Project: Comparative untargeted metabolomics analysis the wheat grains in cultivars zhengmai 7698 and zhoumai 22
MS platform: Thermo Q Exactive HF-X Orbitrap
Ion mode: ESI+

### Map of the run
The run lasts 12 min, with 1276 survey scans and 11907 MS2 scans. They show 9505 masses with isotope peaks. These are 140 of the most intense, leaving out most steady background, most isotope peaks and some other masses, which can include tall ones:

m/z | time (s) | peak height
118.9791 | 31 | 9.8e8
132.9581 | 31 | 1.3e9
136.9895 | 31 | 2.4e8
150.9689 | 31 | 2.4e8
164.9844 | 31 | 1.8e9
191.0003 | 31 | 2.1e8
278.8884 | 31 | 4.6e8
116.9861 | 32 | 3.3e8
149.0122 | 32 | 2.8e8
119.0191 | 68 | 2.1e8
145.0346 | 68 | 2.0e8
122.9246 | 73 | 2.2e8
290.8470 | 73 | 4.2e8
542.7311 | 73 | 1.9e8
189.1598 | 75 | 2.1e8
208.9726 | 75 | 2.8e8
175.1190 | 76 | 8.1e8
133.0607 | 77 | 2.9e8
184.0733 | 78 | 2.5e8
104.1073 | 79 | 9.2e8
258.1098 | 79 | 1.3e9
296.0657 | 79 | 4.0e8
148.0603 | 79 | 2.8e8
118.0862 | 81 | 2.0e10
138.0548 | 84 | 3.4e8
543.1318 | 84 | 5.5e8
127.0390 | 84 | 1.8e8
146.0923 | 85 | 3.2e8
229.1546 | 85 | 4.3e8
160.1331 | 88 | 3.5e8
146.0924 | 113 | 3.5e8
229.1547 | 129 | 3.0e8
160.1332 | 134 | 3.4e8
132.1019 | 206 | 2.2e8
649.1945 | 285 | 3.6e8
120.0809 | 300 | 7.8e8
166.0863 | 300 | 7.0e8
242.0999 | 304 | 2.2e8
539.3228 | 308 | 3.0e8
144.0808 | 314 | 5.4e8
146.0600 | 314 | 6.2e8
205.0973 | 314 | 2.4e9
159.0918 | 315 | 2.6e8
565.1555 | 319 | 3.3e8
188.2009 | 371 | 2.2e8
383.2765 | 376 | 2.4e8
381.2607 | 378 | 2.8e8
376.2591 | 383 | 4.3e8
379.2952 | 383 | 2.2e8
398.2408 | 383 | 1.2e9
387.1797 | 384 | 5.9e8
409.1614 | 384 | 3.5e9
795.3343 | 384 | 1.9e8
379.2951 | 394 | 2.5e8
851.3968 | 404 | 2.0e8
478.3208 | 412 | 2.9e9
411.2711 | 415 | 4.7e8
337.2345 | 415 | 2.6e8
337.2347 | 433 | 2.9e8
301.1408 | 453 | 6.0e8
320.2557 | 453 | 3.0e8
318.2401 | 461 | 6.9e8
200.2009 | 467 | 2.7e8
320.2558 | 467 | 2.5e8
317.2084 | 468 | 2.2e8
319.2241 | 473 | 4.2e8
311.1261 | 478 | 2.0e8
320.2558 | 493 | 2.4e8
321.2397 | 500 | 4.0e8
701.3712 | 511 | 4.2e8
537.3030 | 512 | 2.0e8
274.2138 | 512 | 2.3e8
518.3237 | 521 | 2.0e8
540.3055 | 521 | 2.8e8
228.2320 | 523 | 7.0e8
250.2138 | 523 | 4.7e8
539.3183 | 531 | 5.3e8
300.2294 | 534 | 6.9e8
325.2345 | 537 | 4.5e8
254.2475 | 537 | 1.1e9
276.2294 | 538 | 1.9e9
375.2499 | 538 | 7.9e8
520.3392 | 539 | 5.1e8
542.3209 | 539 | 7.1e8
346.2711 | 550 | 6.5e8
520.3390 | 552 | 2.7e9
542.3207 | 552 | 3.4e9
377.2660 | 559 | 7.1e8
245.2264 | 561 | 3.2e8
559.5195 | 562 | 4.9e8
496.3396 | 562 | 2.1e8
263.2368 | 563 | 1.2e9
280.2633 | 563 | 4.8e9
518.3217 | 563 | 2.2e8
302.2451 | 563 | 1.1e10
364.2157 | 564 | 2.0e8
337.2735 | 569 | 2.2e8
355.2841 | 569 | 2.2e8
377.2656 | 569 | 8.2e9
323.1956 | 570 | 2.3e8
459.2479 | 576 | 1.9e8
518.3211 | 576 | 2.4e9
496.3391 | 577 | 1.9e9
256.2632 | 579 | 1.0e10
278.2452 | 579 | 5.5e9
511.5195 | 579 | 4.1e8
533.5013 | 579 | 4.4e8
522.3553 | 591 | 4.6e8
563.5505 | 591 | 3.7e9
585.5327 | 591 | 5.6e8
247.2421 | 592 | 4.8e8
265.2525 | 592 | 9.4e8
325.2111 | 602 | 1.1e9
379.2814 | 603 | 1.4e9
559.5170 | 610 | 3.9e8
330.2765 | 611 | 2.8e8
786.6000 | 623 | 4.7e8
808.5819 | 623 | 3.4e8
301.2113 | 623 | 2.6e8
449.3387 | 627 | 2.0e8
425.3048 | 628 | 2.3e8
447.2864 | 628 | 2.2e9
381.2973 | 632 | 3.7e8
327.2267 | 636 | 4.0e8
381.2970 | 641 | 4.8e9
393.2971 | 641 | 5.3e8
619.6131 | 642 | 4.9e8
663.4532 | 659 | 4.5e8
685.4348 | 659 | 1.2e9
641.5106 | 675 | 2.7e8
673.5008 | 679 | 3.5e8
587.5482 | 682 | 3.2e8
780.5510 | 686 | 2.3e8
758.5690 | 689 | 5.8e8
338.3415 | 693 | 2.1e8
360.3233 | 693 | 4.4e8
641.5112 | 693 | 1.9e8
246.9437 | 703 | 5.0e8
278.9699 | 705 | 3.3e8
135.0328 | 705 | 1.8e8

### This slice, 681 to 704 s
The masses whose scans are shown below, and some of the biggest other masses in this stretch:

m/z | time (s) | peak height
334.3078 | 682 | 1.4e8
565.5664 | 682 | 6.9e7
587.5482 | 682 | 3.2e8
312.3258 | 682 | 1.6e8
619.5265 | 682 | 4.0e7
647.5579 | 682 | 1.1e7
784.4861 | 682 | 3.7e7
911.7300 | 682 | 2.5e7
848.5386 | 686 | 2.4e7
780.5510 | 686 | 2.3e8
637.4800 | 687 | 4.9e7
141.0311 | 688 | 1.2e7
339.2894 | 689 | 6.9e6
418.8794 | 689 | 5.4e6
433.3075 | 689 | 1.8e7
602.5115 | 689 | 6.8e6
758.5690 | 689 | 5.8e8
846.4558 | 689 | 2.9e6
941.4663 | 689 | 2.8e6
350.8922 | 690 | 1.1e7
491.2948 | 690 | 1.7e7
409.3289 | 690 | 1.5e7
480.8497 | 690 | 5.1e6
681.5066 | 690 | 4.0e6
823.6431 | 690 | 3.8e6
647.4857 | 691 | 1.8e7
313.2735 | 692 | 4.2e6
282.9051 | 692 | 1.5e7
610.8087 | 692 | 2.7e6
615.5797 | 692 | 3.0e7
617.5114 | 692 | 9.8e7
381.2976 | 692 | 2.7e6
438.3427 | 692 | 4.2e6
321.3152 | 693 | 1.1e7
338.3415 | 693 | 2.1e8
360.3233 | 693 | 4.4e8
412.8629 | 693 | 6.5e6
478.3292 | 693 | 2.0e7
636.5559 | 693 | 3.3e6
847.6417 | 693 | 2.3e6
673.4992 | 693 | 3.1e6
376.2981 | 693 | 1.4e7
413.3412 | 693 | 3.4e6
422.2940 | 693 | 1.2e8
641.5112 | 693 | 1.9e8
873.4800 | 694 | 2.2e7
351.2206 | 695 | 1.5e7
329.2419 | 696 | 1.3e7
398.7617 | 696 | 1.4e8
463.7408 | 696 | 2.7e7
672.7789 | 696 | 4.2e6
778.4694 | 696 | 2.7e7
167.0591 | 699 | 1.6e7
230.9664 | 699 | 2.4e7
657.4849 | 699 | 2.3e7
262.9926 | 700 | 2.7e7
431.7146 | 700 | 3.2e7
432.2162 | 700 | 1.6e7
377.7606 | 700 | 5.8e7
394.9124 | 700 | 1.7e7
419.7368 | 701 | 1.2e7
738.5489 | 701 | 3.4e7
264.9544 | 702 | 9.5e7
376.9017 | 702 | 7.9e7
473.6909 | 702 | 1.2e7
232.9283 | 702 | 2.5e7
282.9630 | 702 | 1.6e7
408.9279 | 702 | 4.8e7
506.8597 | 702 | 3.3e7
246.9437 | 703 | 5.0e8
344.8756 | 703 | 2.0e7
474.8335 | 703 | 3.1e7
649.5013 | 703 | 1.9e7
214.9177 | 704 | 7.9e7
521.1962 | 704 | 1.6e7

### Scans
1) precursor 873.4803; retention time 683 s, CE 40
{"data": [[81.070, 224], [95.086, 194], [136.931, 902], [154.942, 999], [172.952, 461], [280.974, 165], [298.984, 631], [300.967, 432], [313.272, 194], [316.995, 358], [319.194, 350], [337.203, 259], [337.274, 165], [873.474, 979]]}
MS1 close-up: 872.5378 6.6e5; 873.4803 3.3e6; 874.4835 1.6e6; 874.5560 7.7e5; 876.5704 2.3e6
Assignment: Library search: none. Formula: undetermined. By mass alone: 95.086 C7H11+, 81.070 C6H9+.

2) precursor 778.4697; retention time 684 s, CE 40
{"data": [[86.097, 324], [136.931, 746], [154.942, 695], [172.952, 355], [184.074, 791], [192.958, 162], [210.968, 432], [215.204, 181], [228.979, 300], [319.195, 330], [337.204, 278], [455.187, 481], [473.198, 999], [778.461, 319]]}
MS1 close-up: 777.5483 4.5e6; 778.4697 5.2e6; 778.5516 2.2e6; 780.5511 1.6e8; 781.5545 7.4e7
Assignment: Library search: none. Formula: undetermined. By mass alone: 86.097 C5H12N+.

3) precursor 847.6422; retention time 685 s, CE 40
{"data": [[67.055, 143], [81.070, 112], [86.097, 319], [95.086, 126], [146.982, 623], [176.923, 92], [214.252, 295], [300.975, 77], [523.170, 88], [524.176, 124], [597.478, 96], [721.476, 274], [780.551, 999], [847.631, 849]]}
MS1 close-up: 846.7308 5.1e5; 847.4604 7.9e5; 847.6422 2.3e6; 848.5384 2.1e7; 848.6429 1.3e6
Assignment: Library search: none. Formula: undetermined. By mass alone: 95.086 C7H11+, 86.097 C5H12N+, 81.070 C6H9+, 67.055 C5H7+.

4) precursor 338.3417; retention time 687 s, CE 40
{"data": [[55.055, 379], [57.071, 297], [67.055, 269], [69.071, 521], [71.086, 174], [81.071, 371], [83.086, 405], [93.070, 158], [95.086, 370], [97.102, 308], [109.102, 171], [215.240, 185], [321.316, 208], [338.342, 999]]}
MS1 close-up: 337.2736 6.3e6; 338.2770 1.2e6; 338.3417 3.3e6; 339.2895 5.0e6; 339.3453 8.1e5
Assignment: Tentative: FA 22:1 amide (C22H43NO, [M+H]+).
Annotated peaks:
m/z 338.342 C22H44NO+ (precursor)
m/z 109.102 C8H13+
m/z 97.102 C7H13+
m/z 95.086 C7H11+
m/z 93.070 C7H9+
m/z 83.086 C6H11+
m/z 81.071 C6H9+
m/z 71.086 C5H11+
m/z 69.071 C5H9+
m/z 67.055 C5H7+
m/z 57.071 C4H9+
m/z 55.055 C4H7+

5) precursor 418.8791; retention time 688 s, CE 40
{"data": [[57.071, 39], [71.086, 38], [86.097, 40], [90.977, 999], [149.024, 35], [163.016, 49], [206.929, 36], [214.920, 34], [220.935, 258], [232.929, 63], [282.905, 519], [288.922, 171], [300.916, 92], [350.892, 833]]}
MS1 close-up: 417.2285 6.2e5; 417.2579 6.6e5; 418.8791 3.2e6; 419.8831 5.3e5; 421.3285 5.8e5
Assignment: Likely inorganic or metal-containing ion. Confidence 0.80.

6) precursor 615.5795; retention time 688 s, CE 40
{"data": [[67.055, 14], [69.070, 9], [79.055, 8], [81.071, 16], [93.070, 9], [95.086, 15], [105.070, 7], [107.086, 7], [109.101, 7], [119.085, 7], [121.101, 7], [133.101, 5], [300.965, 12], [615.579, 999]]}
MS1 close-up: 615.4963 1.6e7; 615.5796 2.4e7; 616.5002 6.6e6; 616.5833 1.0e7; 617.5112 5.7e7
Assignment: Likely CCCCCCCCCCCCCCCCCC(=O)NCCNC(=O)CCCCCCCCCCCCCCCCC or a close isomer (C38H76N2O2, [M+Na]+). Another ion of the same compound would help confirm this. Confidence 0.71.
Annotated peaks:
m/z 615.579 C38H76N2NaO2+ (precursor)
m/z 133.101 C10H13+
m/z 121.101 C9H13+
m/z 119.085 C9H11+
m/z 109.101 C8H13+
m/z 107.086 C8H11+
m/z 105.070 C8H9+
m/z 95.086 C7H11+
m/z 93.070 C7H9+
m/z 81.071 C6H9+
m/z 79.055 C6H7+
m/z 69.070 C5H9+
m/z 67.055 C5H7+

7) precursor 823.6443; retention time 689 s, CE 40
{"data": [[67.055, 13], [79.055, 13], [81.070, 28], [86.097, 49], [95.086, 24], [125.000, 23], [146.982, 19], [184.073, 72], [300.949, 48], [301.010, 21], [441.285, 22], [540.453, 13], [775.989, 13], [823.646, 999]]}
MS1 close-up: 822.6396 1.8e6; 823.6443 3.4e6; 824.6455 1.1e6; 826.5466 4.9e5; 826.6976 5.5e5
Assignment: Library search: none. Formula: undetermined. By mass alone: 95.086 C7H11+, 86.097 C5H12N+, 81.070 C6H9+, 79.055 C6H7+, 67.055 C5H7+.

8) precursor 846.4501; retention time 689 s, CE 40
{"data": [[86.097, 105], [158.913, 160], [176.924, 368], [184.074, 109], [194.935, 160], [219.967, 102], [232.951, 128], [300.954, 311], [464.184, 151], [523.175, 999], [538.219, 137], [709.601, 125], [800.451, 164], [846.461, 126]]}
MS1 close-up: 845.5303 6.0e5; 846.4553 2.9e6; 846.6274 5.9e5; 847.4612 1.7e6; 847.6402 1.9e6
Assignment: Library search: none. Formula: undetermined. By mass alone: 86.097 C5H12N+.

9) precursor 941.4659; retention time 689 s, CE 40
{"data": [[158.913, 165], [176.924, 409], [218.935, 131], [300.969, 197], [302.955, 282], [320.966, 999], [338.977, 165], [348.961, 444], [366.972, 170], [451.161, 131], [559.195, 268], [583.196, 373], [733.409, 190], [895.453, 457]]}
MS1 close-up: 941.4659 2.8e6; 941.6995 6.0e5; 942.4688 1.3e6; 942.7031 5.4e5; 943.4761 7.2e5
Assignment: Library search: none. Formula: undetermined.

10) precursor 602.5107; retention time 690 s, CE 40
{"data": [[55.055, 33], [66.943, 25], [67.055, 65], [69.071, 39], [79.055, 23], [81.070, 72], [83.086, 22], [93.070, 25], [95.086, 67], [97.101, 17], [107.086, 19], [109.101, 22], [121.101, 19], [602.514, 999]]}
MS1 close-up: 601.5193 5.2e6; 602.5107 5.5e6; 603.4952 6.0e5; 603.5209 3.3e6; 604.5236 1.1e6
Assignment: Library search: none. Tentative formulas, best first: C33H68N3O6+ 0.09. By mass alone: 121.101 C9H13+, 109.101 C8H13+, 107.086 C8H11+, 97.101 C7H13+, 95.086 C7H11+, 93.070 C7H9+, 83.086 C6H11+, 81.070 C6H9+, 79.055 C6H7+, 69.071 C5H9+, 67.055 C5H7+, 55.055 C4H7+.

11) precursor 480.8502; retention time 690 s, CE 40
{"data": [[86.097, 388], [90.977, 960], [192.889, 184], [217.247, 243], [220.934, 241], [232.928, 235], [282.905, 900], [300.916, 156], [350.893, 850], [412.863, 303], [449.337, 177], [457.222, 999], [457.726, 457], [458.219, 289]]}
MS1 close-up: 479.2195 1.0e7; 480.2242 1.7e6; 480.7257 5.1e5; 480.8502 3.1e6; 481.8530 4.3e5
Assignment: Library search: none. Formula: undetermined. By mass alone: 86.097 C5H12N+.

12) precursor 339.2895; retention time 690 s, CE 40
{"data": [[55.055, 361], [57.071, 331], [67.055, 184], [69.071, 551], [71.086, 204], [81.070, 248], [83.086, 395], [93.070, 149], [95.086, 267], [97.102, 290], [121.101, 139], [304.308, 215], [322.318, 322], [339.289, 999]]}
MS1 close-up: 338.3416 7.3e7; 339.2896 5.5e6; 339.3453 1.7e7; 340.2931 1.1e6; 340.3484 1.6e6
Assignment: The ion is C21H39O3+. May be an in-source fragment. Confidence 1.00.
Annotated peaks:
m/z 339.289 C21H39O3+ (precursor)
m/z 121.101 C9H13+
m/z 97.102 C7H13+
m/z 95.086 C7H11+
m/z 93.070 C7H9+
m/z 83.086 C6H11+
m/z 81.070 C6H9+
m/z 71.086 C5H11+
m/z 69.071 C5H9+
m/z 67.055 C5H7+
m/z 57.071 C4H9+
m/z 55.055 C4H7+

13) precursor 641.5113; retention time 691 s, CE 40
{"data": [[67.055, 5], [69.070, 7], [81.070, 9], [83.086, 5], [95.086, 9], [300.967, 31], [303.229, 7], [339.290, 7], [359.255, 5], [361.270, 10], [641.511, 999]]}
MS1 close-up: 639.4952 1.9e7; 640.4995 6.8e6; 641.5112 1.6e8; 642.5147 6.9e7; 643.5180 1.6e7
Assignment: Ion formula probably C39H70NaO5+. A better scan would help confirm this. Confidence 0.74.
Annotated peaks:
m/z 641.511 C39H70NaO5+ (precursor)
m/z 303.229 C18H32NaO2+
m/z 95.086 C7H11+
m/z 83.086 C6H11+
m/z 81.070 C6H9+
m/z 69.070 C5H9+
m/z 67.055 C5H7+

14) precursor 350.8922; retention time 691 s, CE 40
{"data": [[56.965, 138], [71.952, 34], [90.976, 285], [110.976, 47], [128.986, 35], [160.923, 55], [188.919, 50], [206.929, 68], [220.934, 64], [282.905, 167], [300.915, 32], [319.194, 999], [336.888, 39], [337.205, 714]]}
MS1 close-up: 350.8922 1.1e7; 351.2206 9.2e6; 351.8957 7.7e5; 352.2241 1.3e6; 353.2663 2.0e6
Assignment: Likely inorganic or metal-containing ion. Confidence 0.80.

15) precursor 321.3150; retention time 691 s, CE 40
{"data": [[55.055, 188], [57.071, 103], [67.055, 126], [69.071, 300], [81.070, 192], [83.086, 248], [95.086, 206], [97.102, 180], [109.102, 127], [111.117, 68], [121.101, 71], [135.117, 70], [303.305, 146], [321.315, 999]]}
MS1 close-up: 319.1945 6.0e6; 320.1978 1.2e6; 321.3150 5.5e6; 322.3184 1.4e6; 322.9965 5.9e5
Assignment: Comes out with scan 4, and the two masses fit one molecule, C22H43NO, as [M+H]+ there and [M+H-NH3]+ here. So this ion is probably C22H41O+.
Annotated peaks:
m/z 321.315 C22H41O+ (precursor)
m/z 303.305 C22H39+
m/z 135.117 C10H15+
m/z 121.101 C9H13+
m/z 111.117 C8H15+
m/z 109.102 C8H13+
m/z 97.102 C7H13+
m/z 95.086 C7H11+
m/z 83.086 C6H11+
m/z 81.070 C6H9+
m/z 69.071 C5H9+
m/z 67.055 C5H7+
m/z 57.071 C4H9+
m/z 55.055 C4H7+

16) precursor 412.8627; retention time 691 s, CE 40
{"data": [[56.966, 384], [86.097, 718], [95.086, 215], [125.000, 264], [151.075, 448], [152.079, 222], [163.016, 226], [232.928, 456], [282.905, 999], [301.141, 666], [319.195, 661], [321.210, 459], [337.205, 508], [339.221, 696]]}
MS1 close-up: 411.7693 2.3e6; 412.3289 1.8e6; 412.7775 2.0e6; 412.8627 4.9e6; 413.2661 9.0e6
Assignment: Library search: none. Formula: undetermined. By mass alone: 95.086 C7H11+, 86.097 C5H12N+. The spectrum may be mixed.

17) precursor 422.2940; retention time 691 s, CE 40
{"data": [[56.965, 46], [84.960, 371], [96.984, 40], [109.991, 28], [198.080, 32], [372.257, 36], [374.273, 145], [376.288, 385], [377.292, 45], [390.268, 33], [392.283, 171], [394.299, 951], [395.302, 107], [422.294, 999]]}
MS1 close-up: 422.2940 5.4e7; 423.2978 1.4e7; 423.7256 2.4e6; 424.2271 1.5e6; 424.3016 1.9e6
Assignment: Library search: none. Formula: undetermined. Neutral losses: CO to 394.299, CH2O to 392.283, CH2O2 to 376.288.

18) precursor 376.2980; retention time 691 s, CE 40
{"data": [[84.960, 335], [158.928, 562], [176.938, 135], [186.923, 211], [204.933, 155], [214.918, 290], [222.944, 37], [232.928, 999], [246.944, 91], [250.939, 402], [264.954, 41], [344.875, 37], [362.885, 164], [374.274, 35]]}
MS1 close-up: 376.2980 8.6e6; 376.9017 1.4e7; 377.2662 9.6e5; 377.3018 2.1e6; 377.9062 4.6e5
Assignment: Elutes with scan 4, and together they fit one molecule, C22H43NO, as [M+H]+ there and [M+K]+ here. That would make the ion C22H43KNO+.

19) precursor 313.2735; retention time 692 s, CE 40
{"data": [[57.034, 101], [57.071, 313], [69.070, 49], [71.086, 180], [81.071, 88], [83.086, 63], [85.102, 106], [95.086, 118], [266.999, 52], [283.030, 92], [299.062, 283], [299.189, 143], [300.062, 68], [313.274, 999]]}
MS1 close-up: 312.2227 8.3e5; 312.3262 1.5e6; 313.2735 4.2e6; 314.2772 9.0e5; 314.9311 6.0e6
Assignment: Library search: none. Formula: undetermined. By mass alone: 95.086 C7H11+, 85.102 C6H13+, 83.086 C6H11+, 81.071 C6H9+, 71.086 C5H11+, 69.070 C5H9+, 57.071 C4H9+, 57.034 C3H5O+.

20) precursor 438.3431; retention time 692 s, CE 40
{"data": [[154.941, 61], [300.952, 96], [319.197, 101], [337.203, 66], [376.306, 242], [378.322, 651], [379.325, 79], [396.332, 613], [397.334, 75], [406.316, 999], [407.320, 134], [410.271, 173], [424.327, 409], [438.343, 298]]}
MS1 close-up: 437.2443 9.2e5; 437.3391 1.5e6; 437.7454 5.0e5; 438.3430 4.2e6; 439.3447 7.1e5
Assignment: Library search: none. Formula: undetermined. Neutral losses: C2H4O2 to 378.322.

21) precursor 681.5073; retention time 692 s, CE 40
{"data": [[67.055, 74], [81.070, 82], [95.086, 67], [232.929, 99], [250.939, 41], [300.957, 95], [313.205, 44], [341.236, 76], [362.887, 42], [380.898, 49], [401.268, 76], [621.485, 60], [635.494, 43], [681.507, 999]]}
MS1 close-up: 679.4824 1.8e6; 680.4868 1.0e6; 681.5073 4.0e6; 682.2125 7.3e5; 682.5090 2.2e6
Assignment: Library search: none. Formula: undetermined. By mass alone: 95.086 C7H11+, 81.070 C6H9+, 67.055 C5H7+.

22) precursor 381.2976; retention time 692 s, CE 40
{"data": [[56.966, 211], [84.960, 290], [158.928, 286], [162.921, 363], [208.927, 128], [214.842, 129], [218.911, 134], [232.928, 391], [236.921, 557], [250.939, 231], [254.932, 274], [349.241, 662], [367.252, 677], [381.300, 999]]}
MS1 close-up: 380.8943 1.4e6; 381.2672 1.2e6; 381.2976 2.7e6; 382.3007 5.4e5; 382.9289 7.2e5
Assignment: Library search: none. Formula: undetermined.

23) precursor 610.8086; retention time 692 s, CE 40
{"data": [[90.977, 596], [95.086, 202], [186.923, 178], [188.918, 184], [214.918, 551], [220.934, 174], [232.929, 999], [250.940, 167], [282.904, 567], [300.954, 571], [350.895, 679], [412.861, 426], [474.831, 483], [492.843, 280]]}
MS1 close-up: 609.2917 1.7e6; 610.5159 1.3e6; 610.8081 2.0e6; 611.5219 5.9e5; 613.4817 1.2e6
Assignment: Likely inorganic or metal-containing ion. Confidence 0.65.

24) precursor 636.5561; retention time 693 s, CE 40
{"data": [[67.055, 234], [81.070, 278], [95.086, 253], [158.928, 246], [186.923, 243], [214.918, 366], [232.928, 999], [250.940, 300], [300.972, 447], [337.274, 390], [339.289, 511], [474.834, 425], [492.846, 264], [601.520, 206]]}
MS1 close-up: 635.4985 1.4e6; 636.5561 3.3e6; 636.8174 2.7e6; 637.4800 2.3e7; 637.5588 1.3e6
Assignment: Level 3: DG 18:1_18:2 | C39H70O5 | [M+NH4]+.
Annotated peaks:
m/z 601.520 C39H69O4+
m/z 339.289 C21H39O3+
m/z 337.274 C21H37O3+
m/z 95.086 C7H11+
m/z 81.070 C6H9+
m/z 67.055 C5H7+

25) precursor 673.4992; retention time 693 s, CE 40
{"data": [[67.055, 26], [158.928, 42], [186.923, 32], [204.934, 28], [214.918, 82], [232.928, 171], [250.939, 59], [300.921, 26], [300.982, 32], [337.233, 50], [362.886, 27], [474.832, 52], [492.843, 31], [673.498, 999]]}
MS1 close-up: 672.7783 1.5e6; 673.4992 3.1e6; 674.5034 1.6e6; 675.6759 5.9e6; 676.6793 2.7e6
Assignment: Likely inorganic or metal-containing ion. Confidence 0.80.

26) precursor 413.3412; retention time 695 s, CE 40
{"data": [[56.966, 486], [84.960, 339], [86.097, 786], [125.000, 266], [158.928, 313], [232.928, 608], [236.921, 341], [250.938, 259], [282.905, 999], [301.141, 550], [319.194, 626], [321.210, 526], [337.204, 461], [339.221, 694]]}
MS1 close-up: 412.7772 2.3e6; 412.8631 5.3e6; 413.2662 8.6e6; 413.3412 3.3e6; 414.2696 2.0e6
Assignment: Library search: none. Formula: undetermined. By mass alone: 86.097 C5H12N+. The spectrum may be mixed.

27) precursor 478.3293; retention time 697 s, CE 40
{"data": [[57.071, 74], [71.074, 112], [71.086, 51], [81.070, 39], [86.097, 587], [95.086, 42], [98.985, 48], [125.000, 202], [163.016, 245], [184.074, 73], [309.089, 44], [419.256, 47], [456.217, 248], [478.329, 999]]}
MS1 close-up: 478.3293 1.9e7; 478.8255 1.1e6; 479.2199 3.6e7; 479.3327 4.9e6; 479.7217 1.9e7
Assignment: The ion is C24H49NO6P+. Confidence 0.98.
Annotated peaks:
m/z 478.329 C24H49NO6P+ (precursor)
m/z 419.256 C21H40O6P+
m/z 184.074 C5H15NO4P+
m/z 163.016 C5H8O4P+
m/z 125.000 C2H6O4P+
m/z 98.985 H4O4P+
m/z 95.086 C7H11+
m/z 86.097 C5H12N+
m/z 81.070 C6H9+
m/z 71.086 C5H11+
m/z 57.071 C4H9+

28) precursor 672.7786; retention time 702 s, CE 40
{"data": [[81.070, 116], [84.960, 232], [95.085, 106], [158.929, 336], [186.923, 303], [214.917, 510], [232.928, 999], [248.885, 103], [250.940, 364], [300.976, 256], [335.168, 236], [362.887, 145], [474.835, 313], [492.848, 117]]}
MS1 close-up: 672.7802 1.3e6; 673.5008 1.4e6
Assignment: Likely inorganic or metal-containing ion. Confidence 0.65. The spectrum may be mixed.

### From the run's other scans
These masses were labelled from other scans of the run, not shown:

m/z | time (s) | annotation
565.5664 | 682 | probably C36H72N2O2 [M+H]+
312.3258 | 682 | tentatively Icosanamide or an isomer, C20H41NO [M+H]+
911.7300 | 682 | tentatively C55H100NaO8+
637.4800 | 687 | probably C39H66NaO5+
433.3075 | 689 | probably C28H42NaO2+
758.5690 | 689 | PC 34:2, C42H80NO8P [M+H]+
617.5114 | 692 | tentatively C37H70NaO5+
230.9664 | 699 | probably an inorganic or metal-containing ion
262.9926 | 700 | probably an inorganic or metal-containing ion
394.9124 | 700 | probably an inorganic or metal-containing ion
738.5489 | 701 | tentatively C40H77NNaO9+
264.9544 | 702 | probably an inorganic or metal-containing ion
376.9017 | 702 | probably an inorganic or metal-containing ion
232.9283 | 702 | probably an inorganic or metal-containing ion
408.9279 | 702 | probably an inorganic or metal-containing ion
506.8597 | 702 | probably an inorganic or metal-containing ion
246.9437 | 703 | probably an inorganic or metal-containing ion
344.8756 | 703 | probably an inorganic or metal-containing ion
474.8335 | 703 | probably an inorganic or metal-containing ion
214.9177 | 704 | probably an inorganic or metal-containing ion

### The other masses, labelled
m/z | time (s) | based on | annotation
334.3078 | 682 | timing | probably [M+Na]+ of the molecule that gives 312.3258 (tentatively Icosanamide or an isomer)
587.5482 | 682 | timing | probably [M+Na]+ of the molecule that gives 565.5664 (C36H72N2O2)
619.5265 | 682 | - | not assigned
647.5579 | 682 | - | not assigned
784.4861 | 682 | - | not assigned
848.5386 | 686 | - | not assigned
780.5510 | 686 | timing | probably [M+Na]+ of the molecule that gives 758.5690 (PC 34:2)
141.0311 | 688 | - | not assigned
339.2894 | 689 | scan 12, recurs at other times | C21H39O3+ (perhaps background, or a peak's tail)
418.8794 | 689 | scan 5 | probably an inorganic or metal-containing ion
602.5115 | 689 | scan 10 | not assigned
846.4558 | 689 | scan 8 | not assigned
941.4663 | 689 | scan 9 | not assigned
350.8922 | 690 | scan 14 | probably an inorganic or metal-containing ion
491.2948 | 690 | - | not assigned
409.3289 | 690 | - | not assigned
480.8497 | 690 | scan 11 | not assigned
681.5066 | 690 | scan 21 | not assigned
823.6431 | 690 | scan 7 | not assigned
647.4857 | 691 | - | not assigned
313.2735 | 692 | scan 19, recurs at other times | not assigned (perhaps background, or a peak's tail)
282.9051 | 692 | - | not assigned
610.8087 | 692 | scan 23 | probably an inorganic or metal-containing ion
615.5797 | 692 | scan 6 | likely CCCCCCCCCCCCCCCCCC(=O)NCCNC(=O)CCCCCCCCCCCCCCCCC or an isomer, C38H76N2O2 [M+Na]+, usually a lab contaminant
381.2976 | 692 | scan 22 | not assigned
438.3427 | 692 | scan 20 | not assigned
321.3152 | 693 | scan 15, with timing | probably [M+H-NH3]+ of the molecule that gives 338.3415 (tentatively FA 22:1 amide or an isomer), usually a lab contaminant
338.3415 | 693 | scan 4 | tentatively FA 22:1 amide or an isomer, C22H43NO [M+H]+, usually a lab contaminant
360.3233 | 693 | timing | probably [M+Na]+ of the molecule that gives 338.3415 (tentatively FA 22:1 amide or an isomer), usually a lab contaminant
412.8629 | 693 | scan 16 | not assigned
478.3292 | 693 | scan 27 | C24H49NO6P+
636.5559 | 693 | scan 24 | DG 18:1_18:2, C39H70O5 [M+NH4]+
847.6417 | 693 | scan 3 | not assigned
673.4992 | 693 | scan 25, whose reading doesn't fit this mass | not assigned
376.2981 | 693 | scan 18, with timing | probably [M+K]+ of the molecule that gives 338.3415 (tentatively FA 22:1 amide or an isomer), usually a lab contaminant
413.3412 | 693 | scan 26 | not assigned
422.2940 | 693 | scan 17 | not assigned
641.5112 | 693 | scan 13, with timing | probably [M+Na]+ of the molecule that gives 636.5559 (DG 18:1_18:2)
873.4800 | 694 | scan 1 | not assigned
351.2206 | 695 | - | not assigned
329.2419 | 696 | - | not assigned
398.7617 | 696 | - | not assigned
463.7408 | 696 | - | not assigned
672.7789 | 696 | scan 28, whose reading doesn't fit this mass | not assigned
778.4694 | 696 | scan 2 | not assigned
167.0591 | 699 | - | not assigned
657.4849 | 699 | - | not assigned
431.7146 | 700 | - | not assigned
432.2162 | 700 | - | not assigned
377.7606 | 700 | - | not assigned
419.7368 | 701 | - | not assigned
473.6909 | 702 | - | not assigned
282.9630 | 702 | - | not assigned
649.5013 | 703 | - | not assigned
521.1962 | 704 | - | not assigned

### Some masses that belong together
- At 682 s, 2 masses probably come from one molecule, C36H72N2O2: 565.5664 [M+H]+ and 587.5482 [M+Na]+.
- At 682 s, 2 masses probably come from one molecule, tentatively Icosanamide or an isomer (C20H41NO): 312.3258 [M+H]+ and 334.3078 [M+Na]+.
- At 689 s, 2 masses probably come from one molecule, PC 34:2 (C42H80NO8P): 758.5690 [M+H]+ and 780.5510 [M+Na]+.
- At 693 s, 2 masses probably come from one molecule, DG 18:1_18:2 (C39H70O5): 636.5559 [M+NH4]+ and 641.5112 [M+Na]+.
- At 693 s, 4 masses probably come from one molecule, tentatively FA 22:1 amide or an isomer (C22H43NO), usually a lab contaminant: 338.3415 [M+H]+, 360.3233 [M+Na]+, 376.2981 [M+K]+ and 321.3152 [M+H-NH3]+.